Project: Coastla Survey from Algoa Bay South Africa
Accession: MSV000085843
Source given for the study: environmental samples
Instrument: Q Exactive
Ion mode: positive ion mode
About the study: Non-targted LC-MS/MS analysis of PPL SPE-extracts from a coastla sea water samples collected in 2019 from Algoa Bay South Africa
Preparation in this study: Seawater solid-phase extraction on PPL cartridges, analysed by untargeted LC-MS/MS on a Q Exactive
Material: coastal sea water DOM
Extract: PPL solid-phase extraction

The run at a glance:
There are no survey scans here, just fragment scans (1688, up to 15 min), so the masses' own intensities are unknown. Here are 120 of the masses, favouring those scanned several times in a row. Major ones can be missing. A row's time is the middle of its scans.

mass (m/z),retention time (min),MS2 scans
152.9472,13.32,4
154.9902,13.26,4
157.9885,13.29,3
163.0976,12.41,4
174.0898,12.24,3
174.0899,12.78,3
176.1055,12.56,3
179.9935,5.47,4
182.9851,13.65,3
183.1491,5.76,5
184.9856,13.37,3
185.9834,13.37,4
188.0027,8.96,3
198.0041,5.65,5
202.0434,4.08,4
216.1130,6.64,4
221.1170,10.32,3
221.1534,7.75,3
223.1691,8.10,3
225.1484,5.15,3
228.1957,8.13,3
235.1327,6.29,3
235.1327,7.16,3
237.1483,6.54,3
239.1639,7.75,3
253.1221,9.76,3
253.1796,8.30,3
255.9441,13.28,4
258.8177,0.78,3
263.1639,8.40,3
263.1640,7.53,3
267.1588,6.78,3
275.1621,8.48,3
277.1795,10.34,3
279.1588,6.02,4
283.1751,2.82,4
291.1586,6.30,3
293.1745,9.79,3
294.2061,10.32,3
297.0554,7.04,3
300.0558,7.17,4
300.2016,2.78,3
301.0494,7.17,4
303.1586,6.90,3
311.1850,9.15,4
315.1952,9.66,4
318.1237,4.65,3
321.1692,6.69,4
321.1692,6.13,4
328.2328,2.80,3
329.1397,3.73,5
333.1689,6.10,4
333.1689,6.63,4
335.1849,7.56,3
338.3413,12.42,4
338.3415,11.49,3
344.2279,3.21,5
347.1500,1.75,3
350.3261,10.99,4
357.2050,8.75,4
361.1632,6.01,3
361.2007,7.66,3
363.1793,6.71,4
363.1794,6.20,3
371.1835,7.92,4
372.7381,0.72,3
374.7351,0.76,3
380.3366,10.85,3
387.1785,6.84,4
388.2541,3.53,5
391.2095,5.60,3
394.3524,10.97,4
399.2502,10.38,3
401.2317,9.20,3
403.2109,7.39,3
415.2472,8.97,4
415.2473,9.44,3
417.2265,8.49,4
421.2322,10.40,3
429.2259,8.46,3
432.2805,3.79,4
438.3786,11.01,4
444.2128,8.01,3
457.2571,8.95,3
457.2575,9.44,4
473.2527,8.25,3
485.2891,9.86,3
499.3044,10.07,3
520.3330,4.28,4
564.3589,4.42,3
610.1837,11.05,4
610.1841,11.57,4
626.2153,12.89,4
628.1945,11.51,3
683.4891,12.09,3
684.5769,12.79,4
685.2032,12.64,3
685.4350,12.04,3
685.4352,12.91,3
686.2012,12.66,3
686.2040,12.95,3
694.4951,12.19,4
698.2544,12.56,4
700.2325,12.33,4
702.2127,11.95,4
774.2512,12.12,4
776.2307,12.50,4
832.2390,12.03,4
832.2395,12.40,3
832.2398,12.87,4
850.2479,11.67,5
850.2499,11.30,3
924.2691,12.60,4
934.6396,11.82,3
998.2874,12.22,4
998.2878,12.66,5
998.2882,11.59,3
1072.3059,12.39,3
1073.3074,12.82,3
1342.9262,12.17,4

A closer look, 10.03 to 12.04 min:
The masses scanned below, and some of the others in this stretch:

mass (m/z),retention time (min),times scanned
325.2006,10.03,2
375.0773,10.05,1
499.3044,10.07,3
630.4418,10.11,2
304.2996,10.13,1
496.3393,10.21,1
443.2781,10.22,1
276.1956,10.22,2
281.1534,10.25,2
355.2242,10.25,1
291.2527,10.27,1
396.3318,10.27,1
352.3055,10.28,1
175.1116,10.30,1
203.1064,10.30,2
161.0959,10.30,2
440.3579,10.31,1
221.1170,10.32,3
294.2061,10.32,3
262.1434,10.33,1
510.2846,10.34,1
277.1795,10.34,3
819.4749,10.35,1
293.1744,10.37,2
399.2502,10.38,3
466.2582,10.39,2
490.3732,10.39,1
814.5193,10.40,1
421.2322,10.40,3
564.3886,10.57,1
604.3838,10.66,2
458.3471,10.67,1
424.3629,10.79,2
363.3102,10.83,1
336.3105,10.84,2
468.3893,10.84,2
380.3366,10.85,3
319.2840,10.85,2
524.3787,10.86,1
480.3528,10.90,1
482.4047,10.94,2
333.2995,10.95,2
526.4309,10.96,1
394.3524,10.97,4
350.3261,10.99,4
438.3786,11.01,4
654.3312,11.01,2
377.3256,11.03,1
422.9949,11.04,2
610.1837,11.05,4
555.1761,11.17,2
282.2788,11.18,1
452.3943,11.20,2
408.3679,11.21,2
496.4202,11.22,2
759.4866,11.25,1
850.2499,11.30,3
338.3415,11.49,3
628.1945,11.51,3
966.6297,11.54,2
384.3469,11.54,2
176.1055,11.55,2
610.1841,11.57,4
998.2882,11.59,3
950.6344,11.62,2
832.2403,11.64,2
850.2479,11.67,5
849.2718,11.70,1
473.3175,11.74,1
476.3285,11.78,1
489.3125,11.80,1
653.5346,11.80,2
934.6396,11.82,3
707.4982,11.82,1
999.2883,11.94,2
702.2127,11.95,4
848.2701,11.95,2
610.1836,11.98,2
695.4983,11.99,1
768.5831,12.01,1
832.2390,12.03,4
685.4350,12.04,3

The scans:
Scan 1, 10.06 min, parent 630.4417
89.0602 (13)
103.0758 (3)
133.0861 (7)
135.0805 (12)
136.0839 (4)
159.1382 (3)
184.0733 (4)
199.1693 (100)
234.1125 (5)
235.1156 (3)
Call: Likely CCCCCCCCCC(=O)OCCOCCOCCOCCOCCOCCOCCOCCOCCOCCO (C30H60O12, [M+NH4]+). Estimated probability 0.72. Likely class: Fatty Acyls.
Peaks:
  89.0602 C4H9O2+ from *CCOCCO
  199.1693 C12H23O2+ from *CCOC(=O)CCCCCCCCC
  234.1125 C13H16NO3+
Possible structures for C30H60O12 [M+NH4]+ (probability):
  CCCCCCCCCC(=O)OCCOCCOCCOCCOCCOCCOCCOCCOCCOCCO (0.72)
  none of these (0.28)

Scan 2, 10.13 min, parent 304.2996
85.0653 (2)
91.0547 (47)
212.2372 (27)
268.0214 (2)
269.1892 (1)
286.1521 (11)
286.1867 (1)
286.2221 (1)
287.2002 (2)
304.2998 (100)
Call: Benzododecinium, CCCCCCCCCCCC[N+](C)(C)Cc1ccccc1 or a close isomer (C21H38N, [M]+). Estimated probability 0.94. Likely class: Benzene and substituted derivatives.
Peaks:
  91.0547 C7H7+
  212.2372 C14H30N+ (C7H8 lost)
  304.2998 C21H38N+ precursor

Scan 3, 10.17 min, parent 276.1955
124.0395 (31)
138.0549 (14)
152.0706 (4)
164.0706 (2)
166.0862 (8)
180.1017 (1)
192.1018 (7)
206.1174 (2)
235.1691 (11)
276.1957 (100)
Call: Composition C17H26NO2+; not identified further. Estimated probability 1.00.
Peaks:
  124.0395 C6H6NO2+
  138.0549 C7H8NO2+
  152.0706 C8H10NO2+
  164.0706 C9H10NO2+
  166.0862 C9H12NO2+
  192.1018 C11H14NO2+ (C6H12 lost)
  206.1174 C12H16NO2+ (C5H10 lost)
  235.1691 C15H23O2+ (C2H3N lost)
  276.1957 C17H26NO2+ precursor

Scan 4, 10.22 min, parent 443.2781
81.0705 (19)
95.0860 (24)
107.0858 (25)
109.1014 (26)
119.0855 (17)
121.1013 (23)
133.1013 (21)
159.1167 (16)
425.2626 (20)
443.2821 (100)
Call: Best ion formula, uncertain: C27H39O5+. Estimated probability 0.89.
Peaks:
  81.0705 C6H9+
  95.0860 C7H11+
  107.0858 C8H11+
  109.1014 C8H13+
  119.0855 C9H11+
  121.1013 C9H13+
  159.1167 C12H15+
  443.2821 C27H39O5+ precursor

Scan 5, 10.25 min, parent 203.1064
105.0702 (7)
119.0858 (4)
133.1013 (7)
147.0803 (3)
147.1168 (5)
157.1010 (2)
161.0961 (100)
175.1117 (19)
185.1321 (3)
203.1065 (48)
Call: Composition C13H15O2+; not identified further. Estimated probability 1.00.
Peaks:
  105.0702 C8H9+ (C5H6O2 lost)
  119.0858 C9H11+ (C4H4O2 lost)
  147.1168 C11H15+ (C2O2 lost)
  161.0961 C11H13O+ (C2H2O lost)
  175.1117 C12H15O+ (CO lost)
  203.1065 C13H15O2+ precursor

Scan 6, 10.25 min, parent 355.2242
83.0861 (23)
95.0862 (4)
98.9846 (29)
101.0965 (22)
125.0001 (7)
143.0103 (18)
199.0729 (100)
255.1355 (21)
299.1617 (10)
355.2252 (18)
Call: C16H36O6P+; most likely C16H35O6P as [M+H]+. No structure assigned. Estimated probability 0.97. Likely class: Organic phosphoric acids and derivatives.
Peaks:
  83.0861 C6H11+
  95.0862 C7H11+
  98.9846 H4O4P+
  101.0965 C6H13O+
  125.0001 C2H6O4P+
  143.0103 C2H8O5P+
  199.0729 C6H16O5P+
  255.1355 C10H24O5P+
  299.1617 C12H28O6P+ (C4H8 lost)
  355.2252 C16H36O6P+ precursor
Possible structures for C16H35O6P [M+H]+ (probability):
  CCCCOCCOP(=O)(OCCCC)OCCOCCCC (in silico) (0.22)
  none of these (0.78)

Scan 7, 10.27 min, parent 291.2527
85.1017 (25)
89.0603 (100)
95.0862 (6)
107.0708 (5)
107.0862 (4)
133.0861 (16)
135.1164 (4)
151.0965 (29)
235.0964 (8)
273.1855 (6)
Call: C16H35O4+; most likely C16H34O4 as [M+H]+. No structure assigned. Estimated probability 0.94. Likely class: Organooxygen compounds.
Peaks:
  85.1017 C6H13+
  95.0862 C7H11+
  107.0708 C4H11O3+
  107.0862 C8H11+
  135.1164 C10H15+
  151.0965 C6H15O4+

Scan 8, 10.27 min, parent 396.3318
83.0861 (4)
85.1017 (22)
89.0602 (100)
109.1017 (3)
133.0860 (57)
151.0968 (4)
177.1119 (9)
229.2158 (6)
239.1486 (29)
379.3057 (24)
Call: C20H46NO6+; most likely C20H42O6 as [M+NH4]+. No structure assigned. Estimated probability 0.95. Likely class: Organooxygen compounds.
Peaks:
  85.1017 C6H13+
  89.0602 C4H9O2+
  177.1119 C8H17O4+
  239.1486 C10H23O6+
  379.3057 C20H43O6+ (NH3 lost)
Possible structures for C20H42O6 [M+NH4]+ (probability):
  2-[2-[2-[2-(2-decoxyethoxy)ethoxy]ethoxy]ethoxy]ethanol, CCCCCCCCCCOCCOCCOCCOCCOCCO (0.52)
  CCCCC(C)CCCCOCCOCCOCCOCCOCCO (0.06)
  CCCCCCC(C)CCOCCOCCOCCOCCOCCO (0.05)
  CC(C)CCCCCCCOCCOCCOCCOCCOCCO (0.04)
  CCCCCC(C)CCCOCCOCCOCCOCCOCCO (0.04)
  none of these (0.29)

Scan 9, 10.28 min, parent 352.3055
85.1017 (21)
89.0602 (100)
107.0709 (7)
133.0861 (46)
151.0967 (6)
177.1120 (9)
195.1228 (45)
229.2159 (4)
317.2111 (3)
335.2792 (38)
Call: C18H42NO5+; most likely C18H38O5 as [M+NH4]+. No structure assigned. Estimated probability 0.97. Likely class: Organooxygen compounds.
Peaks:
  85.1017 C6H13+
  107.0709 C4H11O3+
  151.0967 C6H15O4+
  195.1228 C8H19O5+
  335.2792 C18H39O5+ (NH3 lost)
Possible structures for C18H38O5 [M+NH4]+ (probability):
  2-[2-[2-(2-decoxyethoxy)ethoxy]ethoxy]ethanol, CCCCCCCCCCOCCOCCOCCOCCO (0.37)
  2-[2-[2-[2-(8-methylnonoxy)ethoxy]ethoxy]ethoxy]ethanol, CC(C)CCCCCCCOCCOCCOCCOCCO (0.05)
  none of these (0.58)

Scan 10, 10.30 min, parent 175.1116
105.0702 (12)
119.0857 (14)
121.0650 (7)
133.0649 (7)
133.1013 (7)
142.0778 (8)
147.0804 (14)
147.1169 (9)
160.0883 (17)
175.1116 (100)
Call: Composition C12H15O+; not identified further. Estimated probability 1.00.
Peaks:
  105.0702 C8H9+ (C4H6O lost)
  119.0857 C9H11+ (C3H4O lost)
  121.0650 C8H9O+ (C4H6 lost)
  133.0649 C9H9O+ (C3H6 lost)
  142.0778 C11H10+•
  147.0804 C10H11O+ (C2H4 lost)
  147.1169 C11H15+ (CO lost)
  160.0883 C11H12O+•
  175.1116 C12H15O+ precursor

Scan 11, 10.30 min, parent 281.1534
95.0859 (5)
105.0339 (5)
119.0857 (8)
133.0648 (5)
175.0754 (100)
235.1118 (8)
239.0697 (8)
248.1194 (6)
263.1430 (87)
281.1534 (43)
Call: C19H21O2+; most likely C19H20O2 as [M+H]+. No structure assigned. Estimated probability 0.80.
Peaks:
  95.0859 C7H11+
  105.0339 C7H5O+
  119.0857 C9H11+
  133.0648 C9H9O+
  175.0754 C11H11O2+
  235.1118 C17H15O+ (C2H6O lost)
  263.1430 C19H19O+ (H2O lost)
  281.1534 C19H21O2+ precursor

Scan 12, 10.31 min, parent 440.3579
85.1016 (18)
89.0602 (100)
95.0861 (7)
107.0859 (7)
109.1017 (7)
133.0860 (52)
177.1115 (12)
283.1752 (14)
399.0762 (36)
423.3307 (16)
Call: C22H50NO7+; most likely C22H46O7 as [M+NH4]+. No structure assigned. Estimated probability 0.95. Likely class: Organooxygen compounds.
Peaks:
  85.1016 C6H13+
  89.0602 C4H9O2+
  95.0861 C7H11+
  107.0859 C8H11+
  109.1017 C8H13+
  283.1752 C12H27O7+
Possible structures for C22H46O7 [M+NH4]+ (probability):
  CCCCCCCCCCOCCOCCOCCOCCOCCOCCO (0.52)
  none of these (0.48)

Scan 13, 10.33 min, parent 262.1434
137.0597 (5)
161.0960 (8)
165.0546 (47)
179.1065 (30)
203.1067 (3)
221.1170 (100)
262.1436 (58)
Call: Composition C15H20NO3+; not identified further. Estimated probability 0.99.
Peaks:
  137.0597 C8H9O2+
  161.0960 C11H13O+
  165.0546 C9H9O3+ (C6H11N lost)
  179.1065 C11H15O2+ (C4H5NO lost)
  221.1170 C13H17O3+ (C2H3N lost)
  262.1436 C15H20NO3+ precursor

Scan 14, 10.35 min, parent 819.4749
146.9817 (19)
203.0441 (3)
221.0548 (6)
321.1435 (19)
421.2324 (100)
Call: Composition C36H78NaO14P2+; not identified further. Estimated probability 0.99. Likely class: Organic phosphoric acids and derivatives.
Peaks:
  221.0548 C6H15NaO5P+
  321.1435 C12H27NaO6P+
  421.2324 C18H39NaO7P+

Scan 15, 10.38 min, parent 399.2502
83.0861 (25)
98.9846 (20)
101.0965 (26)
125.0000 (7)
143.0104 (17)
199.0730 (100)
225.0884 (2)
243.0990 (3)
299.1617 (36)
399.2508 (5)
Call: C18H39O7P, seen as [M+H]+. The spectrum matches Tri(butoxyethyl)phosphate, CCCCOCCOP(=O)(OCCOCCCC)OCCOCCCC (MSI level 2). (Organic acids and derivatives / Organic phosphoric acids and derivatives).
Peaks:
  83.0861 C6H11+
  98.9846 H4O4P+
  101.0965 C6H13O+ from *CCOCCCC
  125.0000 C2H6O4P+
  143.0104 C2H8O5P+
  199.0730 C6H16O5P+
  225.0884 C8H18O5P+
  243.0990 C8H20O6P+
  299.1617 C12H28O6P+ from *OP(=O)(OCCOCCCC)OCCOCCCC
  399.2508 C18H40O7P+ precursor

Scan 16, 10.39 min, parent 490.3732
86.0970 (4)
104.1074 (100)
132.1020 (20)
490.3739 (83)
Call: Composition C26H52NO7+; not identified further. Estimated probability 0.99.
Peaks:
  86.0970 C5H12N+
  104.1074 C5H14NO+
  132.1020 C6H14NO2+
  490.3739 C26H52NO7+ precursor

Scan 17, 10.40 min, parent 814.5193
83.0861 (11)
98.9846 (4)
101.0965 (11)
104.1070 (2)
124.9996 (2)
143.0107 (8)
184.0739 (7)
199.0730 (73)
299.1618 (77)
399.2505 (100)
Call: Appears at about the same time as scan 15, and together they fit one molecule, C18H39O7P, as [M+H]+ there and [2M+NH4]+ here. Likely Tri(butoxyethyl)phosphate, CCCCOCCOP(=O)(OCCOCCCC)OCCOCCCC (C18H39O7P, [2M+NH4]+). Estimated probability 0.85. Likely class: Organic phosphoric acids and derivatives. This ion alone may not settle the call.
Peaks:
  83.0861 C6H11+
  98.9846 H4O4P+
  101.0965 C6H13O+ from *CCOCCCC
  143.0107 C2H8O5P+
  184.0739 C5H15NO4P+
  199.0730 C6H16O5P+
  299.1618 C12H28O6P+ from *OP(=O)(OCCOCCCC)OCCOCCCC
  399.2505 C18H40O7P+

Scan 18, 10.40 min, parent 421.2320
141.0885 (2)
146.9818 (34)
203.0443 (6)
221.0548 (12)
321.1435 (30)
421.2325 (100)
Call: Comes out with scan 15, and together they fit one molecule, C18H39O7P, as [M+H]+ there and [M+Na]+ here. That would make the ion C18H39NaO7P+.
Peaks:
  141.0885 C6H14NaO2+
  146.9818 C2H5NaO4P+
  203.0443 C6H13NaO4P+
  221.0548 C6H15NaO5P+
  321.1435 C12H27NaO6P+
  421.2325 C18H39NaO7P+ precursor

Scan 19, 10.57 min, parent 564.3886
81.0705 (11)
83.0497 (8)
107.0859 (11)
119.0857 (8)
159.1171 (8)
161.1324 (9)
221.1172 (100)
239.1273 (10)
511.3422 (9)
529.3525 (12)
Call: C32H54NO7+; most likely C32H50O7 as [M+NH4]+. No structure assigned. Estimated probability 0.99.
Peaks:
  81.0705 C6H9+
  83.0497 C5H7O+
  107.0859 C8H11+
  119.0857 C9H11+
  159.1171 C12H15+
  161.1324 C12H17+
  221.1172 C13H17O3+
  511.3422 C32H47O5+ (2 H2O + NH3 lost)
  529.3525 C32H49O6+ (H2O + NH3 lost)

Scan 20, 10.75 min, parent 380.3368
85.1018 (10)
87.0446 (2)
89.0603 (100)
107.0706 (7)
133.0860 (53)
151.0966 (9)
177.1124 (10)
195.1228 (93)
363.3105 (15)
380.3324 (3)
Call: Likely 3,6,9,12-Tetraoxatetracosan-1-ol, CCCCCCCCCCCCOCCOCCOCCOCCO or a close isomer (C20H42O5, [M+NH4]+). Estimated probability 0.83. Likely class: Organooxygen compounds.
Peaks:
  85.1018 C6H13+
  107.0706 C4H11O3+
  151.0966 C6H15O4+
  195.1228 C8H19O5+
  363.3105 C20H43O5+ (NH3 lost)

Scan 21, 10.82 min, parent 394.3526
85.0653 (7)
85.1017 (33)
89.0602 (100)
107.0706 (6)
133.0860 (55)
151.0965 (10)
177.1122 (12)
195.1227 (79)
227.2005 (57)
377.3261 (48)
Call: C21H48NO5+; most likely C21H44O5 as [M+NH4]+. No structure assigned. Estimated probability 0.92. Likely class: Organooxygen compounds.
Peaks:
  85.0653 C5H9O+
  85.1017 C6H13+
  107.0706 C4H11O3+
  151.0965 C6H15O4+
  195.1227 C8H19O5+
  377.3261 C21H45O5+ (NH3 lost)
Possible structures for C21H44O5 [M+NH4]+ (probability):
  2-[2-[2-(2-tridecoxyethoxy)ethoxy]ethoxy]ethanol, CCCCCCCCCCCCCOCCOCCOCCOCCO (0.13)
  2-[2-[2-(2-tridecan-7-yloxyethoxy)ethoxy]ethoxy]ethanol, CCCCCCC(CCCCCC)OCCOCCOCCOCCO (0.06)
  CCCCCCCCCCCC(C)OCCOCCOCCOCCO (in silico) (0.04)
  none of these (0.77)

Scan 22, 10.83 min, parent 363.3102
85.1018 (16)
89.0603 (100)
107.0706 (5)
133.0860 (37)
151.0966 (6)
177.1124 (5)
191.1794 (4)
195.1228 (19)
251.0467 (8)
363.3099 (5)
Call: Comes out with scan 20, and together they fit one molecule, C20H42O5, as [M+NH4]+ there and [M+H]+ here. The ion is then C20H43O5+.
Peaks:
  85.1018 C6H13+
  107.0706 C4H11O3+
  151.0966 C6H15O4+
  191.1794 C14H23+
  195.1228 C8H19O5+
  363.3099 C20H43O5+ precursor

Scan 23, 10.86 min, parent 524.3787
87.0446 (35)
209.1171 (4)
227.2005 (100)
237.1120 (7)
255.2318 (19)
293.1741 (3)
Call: C26H54NO9+; most likely C26H50O9 as [M+NH4]+. No structure assigned. Estimated probability 0.97.
Peaks:
  87.0446 C4H7O2+
  227.2005 C14H27O2+
  237.1120 C13H17O4+
  255.2318 C16H31O2+
Possible structures for C26H50O9 [M+NH4]+ (probability):
  CCCCCCCCCCCC(=O)OCCOCCOCCOCCOCCOCCC(=O)OC (0.18)
  CCCCCCCCCCCC(=O)OCCOCCOCCOCCOCCOCCOC(C)=O (0.15)
  none of these (0.67)

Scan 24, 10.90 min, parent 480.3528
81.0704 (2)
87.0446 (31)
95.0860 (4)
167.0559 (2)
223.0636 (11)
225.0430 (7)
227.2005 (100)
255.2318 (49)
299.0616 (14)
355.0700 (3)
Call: C24H50NO8+; most likely C24H46O8 as [M+NH4]+. No structure assigned. Estimated probability 0.93.
Peaks:
  87.0446 C4H7O2+
  227.2005 C14H27O2+
  255.2318 C16H31O2+
Possible structures for C24H46O8 [M+NH4]+ (probability):
  CCCCCCCCCCCC(=O)OCCOCCOCCOCCOCCOC(C)=O (0.44)
  CCCCCCCCCCCC(=O)OCCOCCOCCOCCOCCC(=O)OC (0.15)
  CCCCCCCCCCCCCC(=O)OCCOCCOCCOCCOCC(=O)O (in silico) (0.03)
  none of these (0.38)

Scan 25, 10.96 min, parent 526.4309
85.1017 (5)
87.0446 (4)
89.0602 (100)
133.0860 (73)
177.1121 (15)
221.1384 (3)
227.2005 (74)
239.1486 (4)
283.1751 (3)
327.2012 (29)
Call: C27H60NO8+; most likely C27H56O8 as [M+NH4]+. No structure assigned. Estimated probability 0.95. Likely class: Organooxygen compounds.
Peaks:
  85.1017 C6H13+
  227.2005 C14H27O2+
  327.2012 C14H31O8+
Possible structures for C27H56O8 [M+NH4]+ (probability):
  CCCCCCCCCCCCCOCCOCCOCCOCCOCCOCCOCCO (0.45)
  CC(C)CCCCCCCCCCOCCOCCOCCOCCOCCOCCOCCO (0.06)
  none of these (0.49)

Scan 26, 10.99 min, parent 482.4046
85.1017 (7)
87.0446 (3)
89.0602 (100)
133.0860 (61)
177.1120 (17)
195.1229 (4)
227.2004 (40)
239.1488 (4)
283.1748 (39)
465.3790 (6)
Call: C25H56NO7+; most likely C25H52O7 as [M+NH4]+. No structure assigned. Estimated probability 0.96. Likely class: Organooxygen compounds.
Peaks:
  85.1017 C6H13+
  227.2004 C14H27O2+
  465.3790 C25H53O7+ (NH3 lost)

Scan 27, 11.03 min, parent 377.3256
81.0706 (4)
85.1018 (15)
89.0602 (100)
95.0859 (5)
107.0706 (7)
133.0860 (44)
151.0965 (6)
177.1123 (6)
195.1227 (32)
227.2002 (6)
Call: This mass peaks at the same time as that of scan 21, and the two masses fit one molecule, C21H44O5, as [M+NH4]+ there and [M+H]+ here. [M+H]+ of C21H44O5; a weak lead is 2-[2-[2-(2-tridecoxyethoxy)ethoxy]ethoxy]ethanol, CCCCCCCCCCCCCOCCOCCOCCOCCO or something close to it. Estimated probability 0.62. Likely class: Organooxygen compounds.
Peaks:
  85.1018 C6H13+
  95.0859 C7H11+
  107.0706 C4H11O3+
  151.0965 C6H15O4+
  195.1227 C8H19O5+

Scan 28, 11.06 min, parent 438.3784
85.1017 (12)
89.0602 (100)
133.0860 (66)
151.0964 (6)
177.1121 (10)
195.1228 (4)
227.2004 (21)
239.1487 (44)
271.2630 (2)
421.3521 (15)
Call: C23H52NO6+; most likely C23H48O6 as [M+NH4]+. No structure assigned. Estimated probability 0.94. Likely class: Organooxygen compounds.
Peaks:
  85.1017 C6H13+
  151.0964 C6H15O4+
  195.1228 C8H19O5+
  227.2004 C14H27O2+
  239.1487 C10H23O6+
  421.3521 C23H49O6+ (NH3 lost)
Possible structures for C23H48O6 [M+NH4]+ (probability):
  2-[2-[2-[2-(2-tridecoxyethoxy)ethoxy]ethoxy]ethoxy]ethanol, CCCCCCCCCCCCCOCCOCCOCCOCCOCCO (0.45)
  none of these (0.55)

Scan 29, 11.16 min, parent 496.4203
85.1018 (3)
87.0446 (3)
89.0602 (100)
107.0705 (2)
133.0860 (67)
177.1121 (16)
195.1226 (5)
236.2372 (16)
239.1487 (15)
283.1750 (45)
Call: C26H58NO7+; most likely C26H54O7 as [M+NH4]+. No structure assigned. Estimated probability 0.91. Likely class: Organooxygen compounds.
Peaks:
  195.1226 C8H19O5+
  236.2372 C16H30N+
  239.1487 C10H23O6+
  283.1750 C12H27O7+

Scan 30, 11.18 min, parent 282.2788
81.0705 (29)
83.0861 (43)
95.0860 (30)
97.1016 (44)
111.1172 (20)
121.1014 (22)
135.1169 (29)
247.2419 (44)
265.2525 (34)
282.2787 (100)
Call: Composition C18H36NO+; not identified further. Estimated probability 1.00. Likely class: Fatty Acyls. May be an in-source fragment.
Peaks:
  81.0705 C6H9+
  83.0861 C6H11+
  95.0860 C7H11+
  97.1016 C7H13+
  111.1172 C8H15+
  121.1014 C9H13+
  135.1169 C10H15+
  247.2419 C18H31+ (H2O + NH3 lost)
  265.2525 C18H33O+ (NH3 lost)
  282.2787 C18H36NO+ precursor

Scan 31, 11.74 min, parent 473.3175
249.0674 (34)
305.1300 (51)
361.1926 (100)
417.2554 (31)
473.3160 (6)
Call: C29H46O3P+; most likely C29H45O3P as [M+H]+. No structure assigned. Estimated probability 0.93. Likely class: Benzene and substituted derivatives.
Peaks:
  249.0674 C13H14O3P+
  305.1300 C17H22O3P+
  361.1926 C21H30O3P+
  417.2554 C25H38O3P+ (C4H8 lost)
  473.3160 C29H46O3P+ precursor
Possible structures for C29H45O3P [M+H]+ (probability):
  CC(C)(C)c1ccc(OP(C)(=O)Oc2ccc(C(C)(C)C)cc2C(C)(C)C)c(C(C)(C)C)c1 (0.25)
  bis(2,4-ditert-butylphenyl) methyl phosphite, COP(Oc1ccc(C(C)(C)C)cc1C(C)(C)C)Oc1ccc(C(C)(C)C)cc1C(C)(C)C (0.14)
  Cc1cc(C(C)(C)C)c(OP(O)Oc2ccc(C(C)(C)C)cc2C(C)(C)C)c(C(C)(C)C)c1 (0.11)
  none of these (0.50)

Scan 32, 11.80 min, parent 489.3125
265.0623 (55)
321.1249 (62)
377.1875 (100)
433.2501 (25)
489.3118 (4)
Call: Composition C29H46O4P+; not identified further. Estimated probability 0.99. Likely class: Organic phosphoric acids and derivatives.
Peaks:
  265.0623 C13H14O4P+
  321.1249 C17H22O4P+
  377.1875 C21H30O4P+
  433.2501 C25H38O4P+ (C4H8 lost)
  489.3118 C29H46O4P+ precursor

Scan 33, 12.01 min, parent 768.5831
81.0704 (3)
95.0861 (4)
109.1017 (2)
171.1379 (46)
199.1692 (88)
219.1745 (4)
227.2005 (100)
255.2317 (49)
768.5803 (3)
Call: C40H82NO12+; most likely C40H78O12 as [M+NH4]+. No structure assigned. Estimated probability 0.98. Likely class: Glycerolipids.
Peaks:
  171.1379 C10H19O2+
  199.1692 C12H23O2+
  219.1745 C15H23O+
  227.2005 C14H27O2+
  255.2317 C16H31O2+
  768.5803 C40H82NO12+ precursor
Possible structures for C40H78O12 [M+NH4]+ (probability):
  CCCCCCCCCCCC(=O)OCCOCCOCCOCCOCCOCCOCCOCCOCCOC(=O)CCCCCCCCC (0.44)
  CCCCCCCCCCCCCC(=O)OCCOCCOCCOCCOCCOCCOCCOCCOCCOC(=O)CCCCCCC (in silico) (0.08)
  none of these (0.48)

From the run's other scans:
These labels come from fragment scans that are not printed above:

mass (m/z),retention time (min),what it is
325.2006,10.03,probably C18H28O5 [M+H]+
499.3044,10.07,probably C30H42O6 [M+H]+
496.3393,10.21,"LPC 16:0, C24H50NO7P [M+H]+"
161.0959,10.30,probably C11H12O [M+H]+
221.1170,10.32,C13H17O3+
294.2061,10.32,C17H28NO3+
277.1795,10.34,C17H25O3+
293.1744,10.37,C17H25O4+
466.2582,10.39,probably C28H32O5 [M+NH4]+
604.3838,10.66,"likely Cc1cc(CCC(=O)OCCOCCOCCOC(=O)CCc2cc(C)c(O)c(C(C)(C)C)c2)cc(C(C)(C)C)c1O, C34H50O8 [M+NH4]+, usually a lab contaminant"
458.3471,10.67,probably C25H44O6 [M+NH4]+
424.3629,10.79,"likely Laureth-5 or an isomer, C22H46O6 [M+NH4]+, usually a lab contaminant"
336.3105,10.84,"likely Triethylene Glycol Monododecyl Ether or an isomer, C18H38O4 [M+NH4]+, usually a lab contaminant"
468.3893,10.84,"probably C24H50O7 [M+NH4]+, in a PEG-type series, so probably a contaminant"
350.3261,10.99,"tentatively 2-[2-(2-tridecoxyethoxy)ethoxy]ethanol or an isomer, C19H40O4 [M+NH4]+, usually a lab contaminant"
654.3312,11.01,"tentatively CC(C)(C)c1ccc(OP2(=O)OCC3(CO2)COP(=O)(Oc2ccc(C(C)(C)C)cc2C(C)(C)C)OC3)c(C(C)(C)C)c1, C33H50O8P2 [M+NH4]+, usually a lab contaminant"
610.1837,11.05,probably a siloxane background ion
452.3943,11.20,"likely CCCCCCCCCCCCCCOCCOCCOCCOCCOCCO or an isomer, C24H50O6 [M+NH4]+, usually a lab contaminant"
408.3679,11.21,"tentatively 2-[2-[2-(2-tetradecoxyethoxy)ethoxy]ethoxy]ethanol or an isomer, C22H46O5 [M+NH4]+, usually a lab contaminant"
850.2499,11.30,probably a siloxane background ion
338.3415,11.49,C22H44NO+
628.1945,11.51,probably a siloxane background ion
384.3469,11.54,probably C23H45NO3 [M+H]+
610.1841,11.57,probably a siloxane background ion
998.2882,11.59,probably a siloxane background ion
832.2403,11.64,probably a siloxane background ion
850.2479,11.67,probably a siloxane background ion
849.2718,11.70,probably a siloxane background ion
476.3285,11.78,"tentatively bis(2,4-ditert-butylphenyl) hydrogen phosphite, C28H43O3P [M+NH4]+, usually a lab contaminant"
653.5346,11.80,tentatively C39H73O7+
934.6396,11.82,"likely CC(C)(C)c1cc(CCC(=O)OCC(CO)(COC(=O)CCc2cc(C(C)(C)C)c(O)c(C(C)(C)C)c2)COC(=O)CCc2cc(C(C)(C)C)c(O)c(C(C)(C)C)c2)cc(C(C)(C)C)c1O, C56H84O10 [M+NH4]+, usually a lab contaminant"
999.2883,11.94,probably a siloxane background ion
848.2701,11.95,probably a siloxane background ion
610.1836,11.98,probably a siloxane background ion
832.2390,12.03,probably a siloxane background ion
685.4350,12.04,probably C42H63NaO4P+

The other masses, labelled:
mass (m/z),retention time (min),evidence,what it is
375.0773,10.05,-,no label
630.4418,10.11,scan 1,"likely CCCCCCCCCC(=O)OCCOCCOCCOCCOCCOCCOCCOCCOCCOCCO, C30H60O12 [M+NH4]+, usually a lab contaminant"
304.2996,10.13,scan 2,"Benzododecinium or an isomer, C21H38N [M]+, usually a lab contaminant"
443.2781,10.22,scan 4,tentatively C27H39O5+
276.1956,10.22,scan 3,C17H26NO2+
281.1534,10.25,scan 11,probably C19H20O2 [M+H]+
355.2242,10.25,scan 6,probably C16H35O6P [M+H]+
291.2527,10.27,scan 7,probably C16H34O4 [M+H]+
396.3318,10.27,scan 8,probably C20H42O6 [M+NH4]+
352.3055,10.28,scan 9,probably C18H38O5 [M+NH4]+
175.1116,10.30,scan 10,C12H15O+
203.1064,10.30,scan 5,C13H15O2+
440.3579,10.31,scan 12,probably C22H46O7 [M+NH4]+
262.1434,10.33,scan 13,C15H20NO3+
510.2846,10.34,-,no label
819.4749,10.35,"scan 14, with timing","probably [2M+Na]+ of the molecule that gives 399.2502 (putatively Tri(butoxyethyl)phosphate), usually a lab contaminant"
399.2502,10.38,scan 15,"putatively Tri(butoxyethyl)phosphate, C18H39O7P [M+H]+, usually a lab contaminant"
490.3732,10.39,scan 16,C26H52NO7+
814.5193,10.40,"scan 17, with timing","probably [2M+NH4]+ of the molecule that gives 399.2502 (putatively Tri(butoxyethyl)phosphate), usually a lab contaminant"
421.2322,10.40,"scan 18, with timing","probably [M+Na]+ of the molecule that gives 399.2502 (putatively Tri(butoxyethyl)phosphate), usually a lab contaminant"
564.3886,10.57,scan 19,probably C32H50O7 [M+NH4]+
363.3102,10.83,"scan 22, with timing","probably [M+H]+ of the molecule that gives 380.3366 (likely 3,6,9,12-Tetraoxatetracosan-1-ol or an isomer), usually a lab contaminant"
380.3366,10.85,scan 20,"likely 3,6,9,12-Tetraoxatetracosan-1-ol or an isomer, C20H42O5 [M+NH4]+, usually a lab contaminant"
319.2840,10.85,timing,"probably [M+H]+ of the molecule that gives 336.3105 (likely Triethylene Glycol Monododecyl Ether or an isomer), usually a lab contaminant"
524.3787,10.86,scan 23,probably C26H50O9 [M+NH4]+
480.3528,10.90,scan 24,probably C24H46O8 [M+NH4]+
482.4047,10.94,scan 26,"probably C25H52O7 [M+NH4]+, in a PEG-type series, so probably a contaminant"
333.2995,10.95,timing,"probably [M+H]+ of the molecule that gives 350.3261 (tentatively 2-[2-(2-tridecoxyethoxy)ethoxy]ethanol or an isomer), usually a lab contaminant"
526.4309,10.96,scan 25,"probably C27H56O8 [M+NH4]+, in a PEG-type series, so probably a contaminant"
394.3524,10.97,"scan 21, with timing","probably [M+NH4]+ of the molecule that gives 377.3256 (C21H44O5), usually a lab contaminant"
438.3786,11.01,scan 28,"probably C23H48O6 [M+NH4]+, in a PEG-type series, so probably a contaminant"
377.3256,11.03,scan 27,"tentatively 2-[2-[2-(2-tridecoxyethoxy)ethoxy]ethoxy]ethanol or an isomer, C21H44O5 [M+H]+, usually a lab contaminant"
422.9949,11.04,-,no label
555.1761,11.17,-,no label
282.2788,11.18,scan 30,C18H36NO+
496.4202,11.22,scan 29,probably C26H54O7 [M+NH4]+
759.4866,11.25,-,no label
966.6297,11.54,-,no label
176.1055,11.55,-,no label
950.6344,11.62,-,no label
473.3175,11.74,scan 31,probably C29H45O3P [M+H]+
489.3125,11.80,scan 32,C29H46O4P+
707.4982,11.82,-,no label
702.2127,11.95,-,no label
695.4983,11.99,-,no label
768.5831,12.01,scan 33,probably C40H78O12 [M+NH4]+

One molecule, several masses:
- At 10.38 min, 4 masses probably come from one molecule, putatively Tri(butoxyethyl)phosphate (C18H39O7P), usually a lab contaminant: 399.2502 [M+H]+, 421.2322 [M+Na]+, 819.4749 [2M+Na]+ and 814.5193 [2M+NH4]+.
- At 10.84 min, 2 masses probably come from one molecule, likely Triethylene Glycol Monododecyl Ether or an isomer (C18H38O4), usually a lab contaminant: 336.3105 [M+NH4]+ and 319.2840 [M+H]+.
- At 10.85 min, 2 masses probably come from one molecule, likely 3,6,9,12-Tetraoxatetracosan-1-ol or an isomer (C20H42O5), usually a lab contaminant: 380.3366 [M+NH4]+ and 363.3102 [M+H]+.
- At 10.99 min, 2 masses probably come from one molecule, tentatively 2-[2-(2-tridecoxyethoxy)ethoxy]ethanol or an isomer (C19H40O4), usually a lab contaminant: 350.3261 [M+NH4]+ and 333.2995 [M+H]+.
- At 11.03 min, 2 masses probably come from one molecule, tentatively 2-[2-[2-(2-tridecoxyethoxy)ethoxy]ethoxy]ethanol or an isomer (C21H44O5), usually a lab contaminant: 377.3256 [M+H]+ and 394.3524 [M+NH4]+.